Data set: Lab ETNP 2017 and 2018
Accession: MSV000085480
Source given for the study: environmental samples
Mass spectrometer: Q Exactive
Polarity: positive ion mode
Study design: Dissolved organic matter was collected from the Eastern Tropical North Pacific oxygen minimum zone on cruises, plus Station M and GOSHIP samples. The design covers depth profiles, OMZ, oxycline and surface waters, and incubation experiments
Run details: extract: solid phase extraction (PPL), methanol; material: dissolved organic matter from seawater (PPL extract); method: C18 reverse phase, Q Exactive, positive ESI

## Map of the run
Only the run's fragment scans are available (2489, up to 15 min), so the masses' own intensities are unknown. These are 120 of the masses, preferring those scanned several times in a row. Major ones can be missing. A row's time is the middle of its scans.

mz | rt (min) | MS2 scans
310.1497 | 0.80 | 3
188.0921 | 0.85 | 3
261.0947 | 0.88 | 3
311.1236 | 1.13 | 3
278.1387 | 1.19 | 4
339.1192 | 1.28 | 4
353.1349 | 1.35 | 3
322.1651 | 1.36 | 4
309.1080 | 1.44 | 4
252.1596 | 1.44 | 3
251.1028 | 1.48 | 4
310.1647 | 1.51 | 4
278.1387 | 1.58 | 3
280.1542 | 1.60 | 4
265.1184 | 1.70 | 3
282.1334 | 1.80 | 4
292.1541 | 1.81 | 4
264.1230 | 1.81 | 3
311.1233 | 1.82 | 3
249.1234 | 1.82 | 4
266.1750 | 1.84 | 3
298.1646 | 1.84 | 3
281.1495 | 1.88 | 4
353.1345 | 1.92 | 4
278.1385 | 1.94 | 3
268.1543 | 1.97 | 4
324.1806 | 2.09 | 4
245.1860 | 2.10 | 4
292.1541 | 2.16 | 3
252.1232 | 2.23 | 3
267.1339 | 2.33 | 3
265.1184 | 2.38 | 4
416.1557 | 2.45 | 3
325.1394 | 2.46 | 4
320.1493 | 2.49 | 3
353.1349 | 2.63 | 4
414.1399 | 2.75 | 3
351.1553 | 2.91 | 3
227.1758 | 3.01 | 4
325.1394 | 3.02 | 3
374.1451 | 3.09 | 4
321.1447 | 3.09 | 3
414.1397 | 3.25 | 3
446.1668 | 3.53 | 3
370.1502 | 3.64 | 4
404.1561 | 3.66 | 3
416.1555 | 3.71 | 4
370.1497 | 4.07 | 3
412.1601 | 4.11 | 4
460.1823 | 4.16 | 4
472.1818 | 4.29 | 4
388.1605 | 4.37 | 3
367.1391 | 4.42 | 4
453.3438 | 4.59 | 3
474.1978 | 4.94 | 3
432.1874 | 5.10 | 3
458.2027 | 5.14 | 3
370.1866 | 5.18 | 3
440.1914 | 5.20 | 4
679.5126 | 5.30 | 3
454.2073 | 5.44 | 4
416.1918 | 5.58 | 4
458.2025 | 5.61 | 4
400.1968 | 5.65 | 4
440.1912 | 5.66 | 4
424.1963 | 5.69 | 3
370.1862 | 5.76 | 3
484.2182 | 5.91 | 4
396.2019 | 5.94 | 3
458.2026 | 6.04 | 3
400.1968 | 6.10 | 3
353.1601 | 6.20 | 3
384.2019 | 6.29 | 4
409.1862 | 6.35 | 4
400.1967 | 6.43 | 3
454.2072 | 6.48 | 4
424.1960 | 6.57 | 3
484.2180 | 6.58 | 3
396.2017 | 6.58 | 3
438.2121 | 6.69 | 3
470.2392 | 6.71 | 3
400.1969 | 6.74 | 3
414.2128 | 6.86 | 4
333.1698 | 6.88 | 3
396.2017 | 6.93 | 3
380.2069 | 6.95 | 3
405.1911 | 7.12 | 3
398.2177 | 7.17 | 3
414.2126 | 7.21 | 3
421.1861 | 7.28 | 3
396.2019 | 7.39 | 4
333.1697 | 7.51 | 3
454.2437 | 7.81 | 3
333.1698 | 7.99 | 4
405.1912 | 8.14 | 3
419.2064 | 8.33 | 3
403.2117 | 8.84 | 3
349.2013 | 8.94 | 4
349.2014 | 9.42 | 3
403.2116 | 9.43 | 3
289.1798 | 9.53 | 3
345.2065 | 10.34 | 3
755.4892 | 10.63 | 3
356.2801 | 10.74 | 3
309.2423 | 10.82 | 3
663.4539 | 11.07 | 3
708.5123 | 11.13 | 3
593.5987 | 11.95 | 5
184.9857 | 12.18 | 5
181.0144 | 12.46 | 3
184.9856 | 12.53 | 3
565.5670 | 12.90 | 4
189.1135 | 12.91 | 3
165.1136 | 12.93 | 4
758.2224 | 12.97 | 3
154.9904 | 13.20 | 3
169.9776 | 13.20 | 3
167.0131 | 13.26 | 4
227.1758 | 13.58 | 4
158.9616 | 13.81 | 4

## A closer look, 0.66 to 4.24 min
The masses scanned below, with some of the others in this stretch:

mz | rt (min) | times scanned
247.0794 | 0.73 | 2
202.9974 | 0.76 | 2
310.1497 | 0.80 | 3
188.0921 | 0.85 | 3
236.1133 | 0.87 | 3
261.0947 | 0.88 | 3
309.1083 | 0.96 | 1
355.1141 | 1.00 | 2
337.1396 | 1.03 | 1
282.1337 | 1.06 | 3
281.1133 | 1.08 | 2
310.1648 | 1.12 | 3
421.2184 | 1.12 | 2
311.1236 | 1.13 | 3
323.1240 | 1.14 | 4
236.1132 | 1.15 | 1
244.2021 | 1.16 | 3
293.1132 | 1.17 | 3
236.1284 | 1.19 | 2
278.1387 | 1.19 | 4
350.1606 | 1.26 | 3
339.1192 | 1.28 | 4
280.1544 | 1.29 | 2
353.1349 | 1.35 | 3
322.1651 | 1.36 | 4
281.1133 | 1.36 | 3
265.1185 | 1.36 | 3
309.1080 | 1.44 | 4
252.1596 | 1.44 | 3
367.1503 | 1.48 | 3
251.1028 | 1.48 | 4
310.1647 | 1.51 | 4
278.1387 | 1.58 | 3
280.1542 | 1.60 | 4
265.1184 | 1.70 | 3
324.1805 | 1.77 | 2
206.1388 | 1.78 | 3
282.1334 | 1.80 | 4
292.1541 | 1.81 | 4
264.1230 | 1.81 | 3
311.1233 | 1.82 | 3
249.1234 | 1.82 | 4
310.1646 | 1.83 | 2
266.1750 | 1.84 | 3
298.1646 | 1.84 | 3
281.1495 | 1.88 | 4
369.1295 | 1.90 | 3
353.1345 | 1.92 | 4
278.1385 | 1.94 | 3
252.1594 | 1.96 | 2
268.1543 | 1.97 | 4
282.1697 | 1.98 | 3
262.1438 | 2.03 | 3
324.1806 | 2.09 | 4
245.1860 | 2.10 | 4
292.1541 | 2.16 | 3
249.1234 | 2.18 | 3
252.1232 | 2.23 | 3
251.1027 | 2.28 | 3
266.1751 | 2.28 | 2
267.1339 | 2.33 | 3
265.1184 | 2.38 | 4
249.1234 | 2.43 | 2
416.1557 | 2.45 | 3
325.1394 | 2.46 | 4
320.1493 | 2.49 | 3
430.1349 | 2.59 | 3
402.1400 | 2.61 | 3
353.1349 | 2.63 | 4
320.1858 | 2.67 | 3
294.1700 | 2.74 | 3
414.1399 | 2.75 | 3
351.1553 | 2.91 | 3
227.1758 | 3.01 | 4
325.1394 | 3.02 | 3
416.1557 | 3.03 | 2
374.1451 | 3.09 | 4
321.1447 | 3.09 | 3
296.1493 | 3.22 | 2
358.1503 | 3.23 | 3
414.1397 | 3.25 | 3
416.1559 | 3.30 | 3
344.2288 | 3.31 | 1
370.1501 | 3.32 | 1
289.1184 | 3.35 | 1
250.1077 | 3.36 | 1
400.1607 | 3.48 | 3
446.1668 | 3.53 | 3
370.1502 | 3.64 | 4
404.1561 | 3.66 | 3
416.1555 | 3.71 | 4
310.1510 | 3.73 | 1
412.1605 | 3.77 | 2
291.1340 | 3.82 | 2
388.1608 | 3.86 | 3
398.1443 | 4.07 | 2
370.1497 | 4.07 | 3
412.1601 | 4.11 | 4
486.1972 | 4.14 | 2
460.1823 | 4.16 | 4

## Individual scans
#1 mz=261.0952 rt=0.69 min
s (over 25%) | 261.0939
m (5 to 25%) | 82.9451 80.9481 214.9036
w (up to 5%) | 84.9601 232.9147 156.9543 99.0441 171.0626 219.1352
By mass alone: 99.0441 C5H7O2+.

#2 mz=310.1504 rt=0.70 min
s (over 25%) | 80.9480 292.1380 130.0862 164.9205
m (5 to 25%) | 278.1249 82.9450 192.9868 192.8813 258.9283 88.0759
Ion C12H24NO8+, likely [M+H]+ of C12H23NO8; structure open.

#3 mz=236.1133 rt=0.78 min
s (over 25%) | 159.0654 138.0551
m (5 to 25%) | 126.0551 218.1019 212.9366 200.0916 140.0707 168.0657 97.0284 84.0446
Ion C9H18NO6+, likely [M+H]+ of C9H17NO6; structure open.
Peak assignments: 84.0446: C4H6NO+ loss of C5H12O5 | 97.0284: C5H5O2+ | 126.0551: C6H8NO2+ | 138.0551: C7H8NO2+ | 140.0707: C7H10NO2+ | 159.0654: C7H11O4+ loss of C2H7NO2 | 168.0657: C8H10NO3+ | 200.0916: C9H14NO4+ loss of 2 H2O | 218.1019: C9H16NO5+ loss of H2O

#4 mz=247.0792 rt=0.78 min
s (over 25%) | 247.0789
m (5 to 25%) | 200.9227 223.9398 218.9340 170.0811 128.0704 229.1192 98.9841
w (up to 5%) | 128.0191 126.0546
Unassigned.

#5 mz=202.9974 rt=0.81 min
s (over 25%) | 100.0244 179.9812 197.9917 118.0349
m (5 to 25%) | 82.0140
Likely magnesium adduct ion: MgC4H7N2O4S+.

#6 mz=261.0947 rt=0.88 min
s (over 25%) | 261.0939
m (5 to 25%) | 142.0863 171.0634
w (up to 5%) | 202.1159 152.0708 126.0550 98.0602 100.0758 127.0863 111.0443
Ion formula probably C9H18NaO7+. A better scan would help confirm this.

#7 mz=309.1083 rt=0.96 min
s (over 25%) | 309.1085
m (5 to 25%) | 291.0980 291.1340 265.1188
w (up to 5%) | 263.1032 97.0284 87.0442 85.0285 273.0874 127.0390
Ion C14H17N2O6+, likely [M+H]+ of C14H16N2O6; structure open.
Peak assignments: 85.0285: C4H5O2+ | 87.0442: C4H7O2+ | 97.0284: C5H5O2+ | 127.0390: C6H7O3+ loss of C8H10N2O3 | 263.1032: C13H15N2O4+ loss of CH2O2 | 265.1188: C13H17N2O4+ loss of CO2 | 273.0874: C14H13N2O4+ loss of 2 H2O | 291.0980: C14H15N2O5+ loss of H2O | 309.1085: C14H17N2O6+ (precursor)
Candidates for C14H16N2O6 [M+H]+, with the chance of each: Indicaxanthin, O=C([O-])C1=CC(=CC=[N+]2CCCC2C(=O)O)CC(C(=O)O)N1, p=0.33 | other, p=0.67

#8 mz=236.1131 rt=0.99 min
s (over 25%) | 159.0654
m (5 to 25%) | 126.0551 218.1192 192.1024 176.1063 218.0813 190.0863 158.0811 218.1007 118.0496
Ion formula probably C9H18NO6+.
Peak assignments: 118.0496: C4H8NO3+ loss of C5H10O3 | 126.0551: C6H8NO2+ | 158.0811: C7H12NO3+ loss of C2H6O3 | 159.0654: C7H11O4+ loss of C2H7NO2
Candidates for C9H14O6 [M+NH4]+, with the chance of each: triacetin, CC(=O)OCC(COC(C)=O)OC(C)=O, p=0.22 | other, p=0.78

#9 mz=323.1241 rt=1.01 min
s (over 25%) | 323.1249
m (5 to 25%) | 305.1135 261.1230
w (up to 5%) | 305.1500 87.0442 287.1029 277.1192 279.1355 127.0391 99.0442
The ion is C15H19N2O6+. A better scan would help confirm this.
Peak assignments: 87.0442: C4H7O2+ | 99.0442: C5H7O2+ | 127.0391: C6H7O3+ loss of C9H12N2O3 | 261.1230: C14H17N2O3+ loss of CH2O3 | 277.1192: C14H17N2O4+ loss of CH2O2 | 287.1029: C15H15N2O4+ loss of 2 H2O | 305.1135: C15H17N2O5+ loss of H2O | 323.1249: C15H19N2O6+ (precursor)
Candidates, with the chance of each: O=C(O)C1=NC(C(=O)O)CC(C=CN2CCCCC2C(=O)O)=C1 as [M+H]+ (in silico), p=0.15 | CC1(C(=O)O)CC(=CC=[N+]2CCCC2C(=O)O)C=C(C(=O)O)N1 as [M]+, p=0.03 | other, p=0.82

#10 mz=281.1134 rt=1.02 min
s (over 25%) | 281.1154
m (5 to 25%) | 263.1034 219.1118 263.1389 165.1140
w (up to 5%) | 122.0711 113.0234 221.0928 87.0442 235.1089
Losses from the precursor: H2O to 263.1034, CH2O2 to 235.1089, C2H4O2 to 221.0928. By mass alone: 122.0711 C6H8N3+, 113.0234 C5H5O3+, 87.0442 C4H7O2+.

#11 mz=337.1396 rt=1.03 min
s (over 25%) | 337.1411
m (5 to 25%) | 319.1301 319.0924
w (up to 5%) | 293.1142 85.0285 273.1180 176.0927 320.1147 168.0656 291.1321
Ion formula probably C16H21N2O6+.
Peak assignments: 85.0285: C4H5O2+ | 168.0656: C8H10NO3+ loss of C8H11NO3 | 176.0927: C7H14NO4+ loss of C9H7NO2 | 293.1142: C14H17N2O5+ loss of C2H4O | 319.1301: C16H19N2O5+ loss of H2O | 337.1411: C16H21N2O6+ (precursor)

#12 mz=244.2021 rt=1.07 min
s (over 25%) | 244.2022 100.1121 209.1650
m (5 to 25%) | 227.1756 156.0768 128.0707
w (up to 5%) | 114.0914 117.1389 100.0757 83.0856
[M+H]+ of C12H25N3O2; best candidate, uncertain: N'-(6-aminohexyl)hexanediamide, NCCCCCCNC(=O)CCCCC(N)=O.
Peak assignments: 83.0856: C6H11+ loss of C6H15N3O2 | 100.0757: C5H10NO+ loss of C7H16N2O | 100.1121: C6H14N+ loss of C6H12N2O2 | 114.0914: C6H12NO+ loss of C6H14N2O | 117.1389: C6H17N2+ loss of C6H9NO2 | 128.0707: C6H10NO2+ loss of C6H16N2 | 209.1650: C12H21N2O+ loss of H2O + NH3 | 227.1756: C12H23N2O2+ loss of NH3 | 244.2022: C12H26N3O2+ (precursor)
Candidates for C12H25N3O2 [M+H]+, with the chance of each: N'-(6-aminohexyl)hexanediamide, NCCCCCCNC(=O)CCCCC(N)=O, p=0.52 | other, p=0.48

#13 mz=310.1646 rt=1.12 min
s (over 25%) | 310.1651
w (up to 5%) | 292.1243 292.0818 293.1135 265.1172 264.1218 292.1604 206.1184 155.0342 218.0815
Ion formula probably C16H24NO5+. Another ion of the same compound would help confirm this.

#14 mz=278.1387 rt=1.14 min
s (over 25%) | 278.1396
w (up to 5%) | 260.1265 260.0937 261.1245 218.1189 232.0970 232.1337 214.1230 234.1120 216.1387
The ion is C15H20NO4+.

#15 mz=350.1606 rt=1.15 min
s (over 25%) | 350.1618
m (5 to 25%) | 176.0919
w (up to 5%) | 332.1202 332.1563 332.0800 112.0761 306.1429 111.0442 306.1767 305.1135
By mass alone: 112.0761 C6H10NO+, 111.0442 C6H7O2+.

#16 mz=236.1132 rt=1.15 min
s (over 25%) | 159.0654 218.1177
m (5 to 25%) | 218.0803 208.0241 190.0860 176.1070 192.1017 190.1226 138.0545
Likely triacetin, CC(=O)OCC(COC(C)=O)OC(C)=O (C9H14O6, [M+NH4]+).

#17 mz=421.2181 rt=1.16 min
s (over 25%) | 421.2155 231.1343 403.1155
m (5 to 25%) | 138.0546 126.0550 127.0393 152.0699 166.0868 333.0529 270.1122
By mass alone: 166.0868 C9H12NO2+, 127.0393 C6H7O3+, 126.0550 C6H8NO2+.

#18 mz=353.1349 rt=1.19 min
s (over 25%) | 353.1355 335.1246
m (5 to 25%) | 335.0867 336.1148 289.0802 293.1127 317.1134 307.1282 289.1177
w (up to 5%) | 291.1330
Ion formula probably C16H21N2O7+.
Peak assignments: 289.1177: C15H17N2O4+ loss of CH2O2 + H2O | 291.1330: C15H19N2O4+ loss of CH2O3 | 293.1127: C14H17N2O5+ loss of C2H4O2 | 307.1282: C15H19N2O5+ loss of CH2O2 | 317.1134: C16H17N2O5+ loss of 2 H2O | 335.1246: C16H19N2O6+ loss of H2O | 353.1355: C16H21N2O7+ (precursor)

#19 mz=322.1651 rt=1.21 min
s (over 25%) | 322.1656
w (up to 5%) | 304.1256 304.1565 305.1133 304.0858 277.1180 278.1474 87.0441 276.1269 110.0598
Ion formula probably C17H24NO5+. A better scan would help confirm this.

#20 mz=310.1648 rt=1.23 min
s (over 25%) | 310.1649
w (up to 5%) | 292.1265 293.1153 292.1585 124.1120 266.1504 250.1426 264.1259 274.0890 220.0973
Ion formula probably C16H24NO5+. Another ion of the same compound would help confirm this.

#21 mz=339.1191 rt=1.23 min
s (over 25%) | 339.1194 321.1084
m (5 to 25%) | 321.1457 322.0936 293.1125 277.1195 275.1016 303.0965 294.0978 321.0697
Ion C15H19N2O7+, likely [M+H]+ of C15H18N2O7; structure open.
Peak assignments: 275.1016: C14H15N2O4+ loss of CH2O2 + H2O | 277.1195: C14H17N2O4+ loss of CH2O3 | 293.1125: C14H17N2O5+ loss of CH2O2 | 294.0978: C14H16NO6+ loss of CH3NO | 303.0965: C15H15N2O5+ loss of 2 H2O | 321.1084: C15H17N2O6+ loss of H2O | 322.0936: C15H16NO7+ loss of NH3 | 339.1194: C15H19N2O7+ (precursor)

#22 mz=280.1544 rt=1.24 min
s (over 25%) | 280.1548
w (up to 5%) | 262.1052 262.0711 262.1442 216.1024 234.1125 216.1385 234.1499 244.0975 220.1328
The ion is C15H22NO4+.
Peak assignments: 216.1024: C13H14NO2+ | 216.1385: C14H18NO+ loss of CH2O2 + H2O | 220.1328: C13H18NO2+ loss of C2H4O2 | 234.1125: C13H16NO3+ loss of C2H6O | 234.1499: C14H20NO2+ loss of CH2O2 | 262.1442: C15H20NO3+ loss of H2O | 280.1548: C15H22NO4+ (precursor)

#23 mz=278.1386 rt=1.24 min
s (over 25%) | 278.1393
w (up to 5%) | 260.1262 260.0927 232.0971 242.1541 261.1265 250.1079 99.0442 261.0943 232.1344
The ion is C15H20NO4+.
Peak assignments: 99.0442: C5H7O2+ loss of C10H13NO2 | 232.0971: C13H14NO3+ loss of C2H6O | 232.1344: C14H18NO2+ loss of CH2O2 | 250.1079: C13H16NO4+ loss of C2H4 | 278.1393: C15H20NO4+ (precursor)

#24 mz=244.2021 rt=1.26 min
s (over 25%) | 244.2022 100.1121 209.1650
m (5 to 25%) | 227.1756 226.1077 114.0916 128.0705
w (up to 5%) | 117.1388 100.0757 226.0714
[M+H]+ of C12H25N3O2; best candidate, uncertain: N'-(6-aminohexyl)hexanediamide, NCCCCCCNC(=O)CCCCC(N)=O.
Peak assignments: 100.0757: C5H10NO+ loss of C7H16N2O | 100.1121: C6H14N+ loss of C6H12N2O2 | 114.0916: C6H12NO+ loss of C6H14N2O | 117.1388: C6H17N2+ loss of C6H9NO2 | 128.0705: C6H10NO2+ loss of C6H16N2 | 209.1650: C12H21N2O+ loss of H2O + NH3 | 227.1756: C12H23N2O2+ loss of NH3 | 244.2022: C12H26N3O2+ (precursor)
Candidates for C12H25N3O2 [M+H]+, with the chance of each: N'-(6-aminohexyl)hexanediamide, NCCCCCCNC(=O)CCCCC(N)=O, p=0.50 | other, p=0.50

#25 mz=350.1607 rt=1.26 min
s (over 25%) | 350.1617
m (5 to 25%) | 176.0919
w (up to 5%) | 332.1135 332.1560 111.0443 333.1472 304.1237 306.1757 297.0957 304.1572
By mass alone: 111.0443 C6H7O2+. Candidate ion formulas, none certain: C18H24NO6+, score 0.38.

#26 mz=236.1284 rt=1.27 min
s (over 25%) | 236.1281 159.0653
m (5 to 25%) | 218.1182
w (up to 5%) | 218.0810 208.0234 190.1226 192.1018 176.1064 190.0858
Ion formula probably C13H18NO3+.

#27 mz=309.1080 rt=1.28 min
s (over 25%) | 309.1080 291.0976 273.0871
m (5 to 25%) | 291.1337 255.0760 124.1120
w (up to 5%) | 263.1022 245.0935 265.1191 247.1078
Ion C14H17N2O6+, likely [M+H]+ of C14H16N2O6; structure open.
Peak assignments: 124.1120: C8H14N+ loss of C6H3NO6 | 247.1078: C13H15N2O3+ loss of CH2O3 | 255.0760: C14H11N2O3+ loss of 3 H2O | 263.1022: C13H15N2O4+ loss of CH2O2 | 265.1191: C13H17N2O4+ loss of CO2 | 273.0871: C14H13N2O4+ loss of 2 H2O | 291.0976: C14H15N2O5+ loss of H2O | 309.1080: C14H17N2O6+ (precursor)

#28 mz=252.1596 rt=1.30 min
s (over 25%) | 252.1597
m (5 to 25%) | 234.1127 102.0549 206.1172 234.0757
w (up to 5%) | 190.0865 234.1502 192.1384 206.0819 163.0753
Ion formula probably C14H22NO3+.

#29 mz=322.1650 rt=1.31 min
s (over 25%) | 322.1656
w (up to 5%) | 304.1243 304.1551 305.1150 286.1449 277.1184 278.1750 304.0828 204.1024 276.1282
Ion formula probably C17H24NO5+.
Peak assignments: 204.1024: C12H14NO2+ loss of C5H10O3 | 278.1750: C16H24NO3+ loss of CO2 | 286.1449: C17H20NO3+ loss of 2 H2O | 304.1551: C17H22NO4+ loss of H2O | 322.1656: C17H24NO5+ (precursor)

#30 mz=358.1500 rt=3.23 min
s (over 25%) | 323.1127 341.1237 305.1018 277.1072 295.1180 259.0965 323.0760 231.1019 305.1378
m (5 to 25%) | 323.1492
The ion is C16H24NO8+.
Peak assignments: 231.1019: C14H15O3+ | 259.0965: C15H15O4+ | 277.1072: C15H17O5+ | 295.1180: C15H19O6+ loss of CH5NO2 | 305.1018: C16H17O6+ loss of 2 H2O + NH3 | 323.1127: C16H19O7+ loss of H2O + NH3 | 341.1237: C16H21O8+ loss of NH3

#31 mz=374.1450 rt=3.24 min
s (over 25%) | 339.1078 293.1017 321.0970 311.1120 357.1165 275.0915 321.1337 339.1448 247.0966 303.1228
Ion C16H24NO9+, likely [M+NH4]+ of C16H20O9; structure open.
Peak assignments: 247.0966: C14H15O4+ | 275.0915: C15H15O5+ | 293.1017: C15H17O6+ | 311.1120: C15H19O7+ loss of CH5NO2 | 321.0970: C16H17O7+ loss of 2 H2O + NH3 | 339.1078: C16H19O8+ loss of H2O + NH3 | 357.1165: C16H21O9+ loss of NH3

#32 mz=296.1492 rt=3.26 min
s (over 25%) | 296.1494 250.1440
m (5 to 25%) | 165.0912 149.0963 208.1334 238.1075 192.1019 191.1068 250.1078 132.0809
The ion is C15H22NO5+.
Peak assignments: 132.0809: C9H10N+ loss of C6H12O5 | 149.0963: C10H13O+ loss of C5H9NO4 | 165.0912: C10H13O2+ loss of C5H9NO3 | 191.1068: C12H15O2+ loss of C3H7NO3 | 192.1019: C11H14NO2+ loss of C4H8O3 | 208.1334: C12H18NO2+ loss of C3H4O3 | 238.1075: C12H16NO4+ loss of C3H6O | 250.1078: C13H16NO4+ loss of C2H6O | 250.1440: C14H20NO3+ loss of CH2O2 | 296.1494: C15H22NO5+ (precursor)

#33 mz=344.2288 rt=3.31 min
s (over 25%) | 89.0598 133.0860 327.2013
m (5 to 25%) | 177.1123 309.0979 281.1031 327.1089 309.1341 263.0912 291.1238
[M+NH4]+ of C14H30O8: heptaethylene glycol, OCCOCCOCCOCCOCCOCCOCCO, or an isomer much like it.
Peak assignments: 89.0598: C4H9O2+ | 133.0860: C6H13O3+ | 177.1123: C8H17O4+ | 327.2013: C14H31O8+ loss of NH3
Candidates for C14H30O8 [M+NH4]+, with the chance of each: heptaethylene glycol, OCCOCCOCCOCCOCCOCCOCCO, p=0.15 | other, p=0.85

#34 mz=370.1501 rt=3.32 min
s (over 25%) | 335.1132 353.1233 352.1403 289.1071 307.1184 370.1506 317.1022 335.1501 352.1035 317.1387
The ion is C17H24NO8+.
Peak assignments: 289.1071: C16H17O5+ | 307.1184: C16H19O6+ loss of CH5NO2 | 317.1022: C17H17O6+ loss of 2 H2O + NH3 | 335.1132: C17H19O7+ loss of H2O + NH3 | 352.1403: C17H22NO7+ loss of H2O | 353.1233: C17H21O8+ loss of NH3 | 370.1506: C17H24NO8+ (precursor)

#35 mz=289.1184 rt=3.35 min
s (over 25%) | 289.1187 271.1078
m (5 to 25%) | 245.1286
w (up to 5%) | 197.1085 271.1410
Ion C15H17N2O4+, likely [M+H]+ of C15H16N2O4; structure open.
Peak assignments: 245.1286: C14H17N2O2+ loss of CO2 | 271.1078: C15H15N2O3+ loss of H2O | 289.1187: C15H17N2O4+ (precursor)

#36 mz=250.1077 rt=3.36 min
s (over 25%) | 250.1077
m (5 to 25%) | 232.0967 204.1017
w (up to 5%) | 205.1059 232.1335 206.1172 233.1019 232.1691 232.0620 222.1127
The ion is C13H16NO4+.
Peak assignments: 204.1017: C12H14NO2+ loss of CH2O2 | 206.1172: C12H16NO2+ loss of CO2 | 222.1127: C12H16NO3+ loss of CO | 232.0967: C13H14NO3+ loss of H2O | 250.1077: C13H16NO4+ (precursor)

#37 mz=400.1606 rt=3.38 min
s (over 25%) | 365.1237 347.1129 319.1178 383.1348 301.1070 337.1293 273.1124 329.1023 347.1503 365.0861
Ion C18H26NO9+, likely [M+NH4]+ of C18H22O9; structure open.
Peak assignments: 273.1124: C16H17O4+ | 301.1070: C17H17O5+ | 319.1178: C17H19O6+ | 329.1023: C18H17O6+ | 337.1293: C17H21O7+ loss of CH5NO2 | 347.1129: C18H19O7+ loss of 2 H2O + NH3 | 365.1237: C18H21O8+ loss of H2O + NH3 | 383.1348: C18H23O9+ loss of NH3

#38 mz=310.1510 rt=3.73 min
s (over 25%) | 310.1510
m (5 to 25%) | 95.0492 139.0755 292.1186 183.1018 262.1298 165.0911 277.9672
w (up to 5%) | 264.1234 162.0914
By mass alone: 95.0492 C6H7O+.

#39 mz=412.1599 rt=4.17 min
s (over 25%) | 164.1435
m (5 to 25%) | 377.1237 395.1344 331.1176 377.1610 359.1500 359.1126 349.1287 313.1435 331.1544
The ion is C19H26NO9+. A better scan would help confirm this.
Peak assignments: 164.1435: C11H18N+ | 331.1176: C18H19O6+ | 349.1287: C18H21O7+ loss of CH5NO2 | 359.1126: C19H19O7+ loss of 2 H2O + NH3 | 377.1237: C19H21O8+ loss of H2O + NH3 | 395.1344: C19H23O9+ loss of NH3

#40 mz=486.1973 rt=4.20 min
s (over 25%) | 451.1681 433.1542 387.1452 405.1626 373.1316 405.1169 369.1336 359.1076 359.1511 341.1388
The ion is C22H32NO11+.
Peak assignments: 341.1388: C20H21O5+ | 369.1336: C21H21O6+ | 387.1452: C21H23O7+ | 405.1169: C20H21O9+ | 405.1626: C17H27NO10+•

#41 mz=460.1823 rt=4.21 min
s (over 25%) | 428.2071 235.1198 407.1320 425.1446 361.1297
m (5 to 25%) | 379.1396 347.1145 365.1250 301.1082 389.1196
The ion is C20H30NO11+.
Peak assignments: 235.1198: C13H17NO3+• | 301.1082: C17H17O5+ | 361.1297: C19H21O7+ | 365.1250: C18H21O8+ | 379.1396: C19H23O8+ | 407.1320: C20H23O9+ loss of 2 H2O + NH3 | 425.1446: C20H25O10+ loss of H2O + NH3

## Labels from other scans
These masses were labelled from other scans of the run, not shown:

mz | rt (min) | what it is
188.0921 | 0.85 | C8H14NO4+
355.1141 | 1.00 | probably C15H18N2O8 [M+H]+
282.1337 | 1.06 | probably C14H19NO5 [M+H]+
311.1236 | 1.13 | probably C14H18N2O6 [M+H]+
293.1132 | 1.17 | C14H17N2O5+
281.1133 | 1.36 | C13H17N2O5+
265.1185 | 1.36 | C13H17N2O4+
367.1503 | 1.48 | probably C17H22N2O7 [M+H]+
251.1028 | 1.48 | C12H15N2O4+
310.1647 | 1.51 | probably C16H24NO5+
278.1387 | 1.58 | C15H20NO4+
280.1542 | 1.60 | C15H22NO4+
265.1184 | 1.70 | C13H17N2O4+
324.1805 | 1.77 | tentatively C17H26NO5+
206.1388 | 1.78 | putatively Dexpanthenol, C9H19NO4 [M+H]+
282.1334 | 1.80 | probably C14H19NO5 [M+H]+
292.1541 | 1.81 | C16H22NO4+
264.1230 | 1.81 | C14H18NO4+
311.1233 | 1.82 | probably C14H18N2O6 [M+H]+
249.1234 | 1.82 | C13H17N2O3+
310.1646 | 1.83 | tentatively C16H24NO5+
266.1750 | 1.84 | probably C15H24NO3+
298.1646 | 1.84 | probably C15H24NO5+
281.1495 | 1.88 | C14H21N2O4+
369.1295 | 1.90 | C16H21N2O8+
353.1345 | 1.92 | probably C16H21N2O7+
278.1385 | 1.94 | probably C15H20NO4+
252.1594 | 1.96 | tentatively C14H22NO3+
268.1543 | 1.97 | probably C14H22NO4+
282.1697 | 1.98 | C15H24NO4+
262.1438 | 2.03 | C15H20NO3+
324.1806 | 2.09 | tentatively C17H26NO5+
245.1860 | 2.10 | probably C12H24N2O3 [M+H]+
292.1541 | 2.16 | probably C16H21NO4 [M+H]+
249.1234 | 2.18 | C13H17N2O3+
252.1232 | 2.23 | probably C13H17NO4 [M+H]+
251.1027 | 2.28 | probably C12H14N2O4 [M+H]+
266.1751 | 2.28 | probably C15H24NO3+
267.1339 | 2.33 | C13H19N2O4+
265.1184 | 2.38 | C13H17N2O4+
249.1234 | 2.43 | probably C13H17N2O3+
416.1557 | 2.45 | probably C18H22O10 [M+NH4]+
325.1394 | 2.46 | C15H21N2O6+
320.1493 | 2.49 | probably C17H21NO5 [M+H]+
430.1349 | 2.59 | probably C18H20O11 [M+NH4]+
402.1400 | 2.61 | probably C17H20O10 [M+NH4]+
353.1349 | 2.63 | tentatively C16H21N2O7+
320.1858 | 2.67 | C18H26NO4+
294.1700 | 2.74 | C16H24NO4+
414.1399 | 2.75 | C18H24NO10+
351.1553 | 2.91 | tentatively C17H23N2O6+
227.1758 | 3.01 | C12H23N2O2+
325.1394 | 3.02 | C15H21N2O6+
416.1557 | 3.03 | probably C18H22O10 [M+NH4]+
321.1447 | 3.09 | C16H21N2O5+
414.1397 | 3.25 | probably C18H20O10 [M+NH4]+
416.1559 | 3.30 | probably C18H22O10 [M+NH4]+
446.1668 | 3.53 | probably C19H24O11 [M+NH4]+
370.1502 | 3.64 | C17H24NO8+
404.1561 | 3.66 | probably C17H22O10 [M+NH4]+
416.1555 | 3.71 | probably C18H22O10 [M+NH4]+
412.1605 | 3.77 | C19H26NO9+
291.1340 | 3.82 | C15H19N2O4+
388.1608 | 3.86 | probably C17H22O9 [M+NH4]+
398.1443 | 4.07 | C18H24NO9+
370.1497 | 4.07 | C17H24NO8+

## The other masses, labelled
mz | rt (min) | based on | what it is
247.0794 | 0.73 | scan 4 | no label
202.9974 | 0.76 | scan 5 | probably a magnesium adduct ion
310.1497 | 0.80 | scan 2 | probably C12H23NO8 [M+H]+
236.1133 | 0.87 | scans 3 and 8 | probably C9H17NO6 [M+H]+
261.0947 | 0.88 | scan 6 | tentatively C9H18NaO7+
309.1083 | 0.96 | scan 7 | probably C14H16N2O6 [M+H]+
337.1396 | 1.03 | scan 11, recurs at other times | tentatively C16H21N2O6+ (perhaps background, or a peak's tail)
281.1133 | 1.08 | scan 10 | no label
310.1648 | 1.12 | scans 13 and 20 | tentatively C16H24NO5+
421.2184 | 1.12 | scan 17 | no label
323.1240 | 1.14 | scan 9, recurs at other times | probably C15H19N2O6+ (perhaps background, or a peak's tail)
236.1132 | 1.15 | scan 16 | likely triacetin, C9H14O6 [M+NH4]+
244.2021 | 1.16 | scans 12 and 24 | tentatively N'-(6-aminohexyl)hexanediamide, C12H25N3O2 [M+H]+, usually a lab contaminant
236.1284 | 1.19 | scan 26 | tentatively C13H18NO3+
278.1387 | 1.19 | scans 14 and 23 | probably C15H20NO4+
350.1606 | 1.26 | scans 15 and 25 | no label
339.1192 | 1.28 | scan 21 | probably C15H18N2O7 [M+H]+
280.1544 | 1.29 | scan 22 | C15H22NO4+
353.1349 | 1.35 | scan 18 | tentatively C16H21N2O7+
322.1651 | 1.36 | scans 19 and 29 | tentatively C17H24NO5+
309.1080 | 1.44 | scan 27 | probably C14H16N2O6 [M+H]+
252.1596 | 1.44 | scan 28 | tentatively C14H22NO3+
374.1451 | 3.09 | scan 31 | probably C16H20O9 [M+NH4]+
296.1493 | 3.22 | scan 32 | C15H22NO5+
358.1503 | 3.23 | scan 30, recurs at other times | C16H24NO8+ (perhaps background, or a peak's tail)
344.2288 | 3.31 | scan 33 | heptaethylene glycol or an isomer, C14H30O8 [M+NH4]+, usually a lab contaminant
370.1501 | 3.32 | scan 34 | C17H24NO8+
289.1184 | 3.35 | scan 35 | probably C15H16N2O4 [M+H]+
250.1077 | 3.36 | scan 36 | C13H16NO4+
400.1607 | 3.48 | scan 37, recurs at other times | probably C18H22O9 [M+NH4]+ (perhaps background, or a peak's tail)
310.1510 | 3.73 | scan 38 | no label
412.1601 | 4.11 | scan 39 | probably C19H26NO9+
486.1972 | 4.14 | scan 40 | C22H32NO11+
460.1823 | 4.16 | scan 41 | C20H30NO11+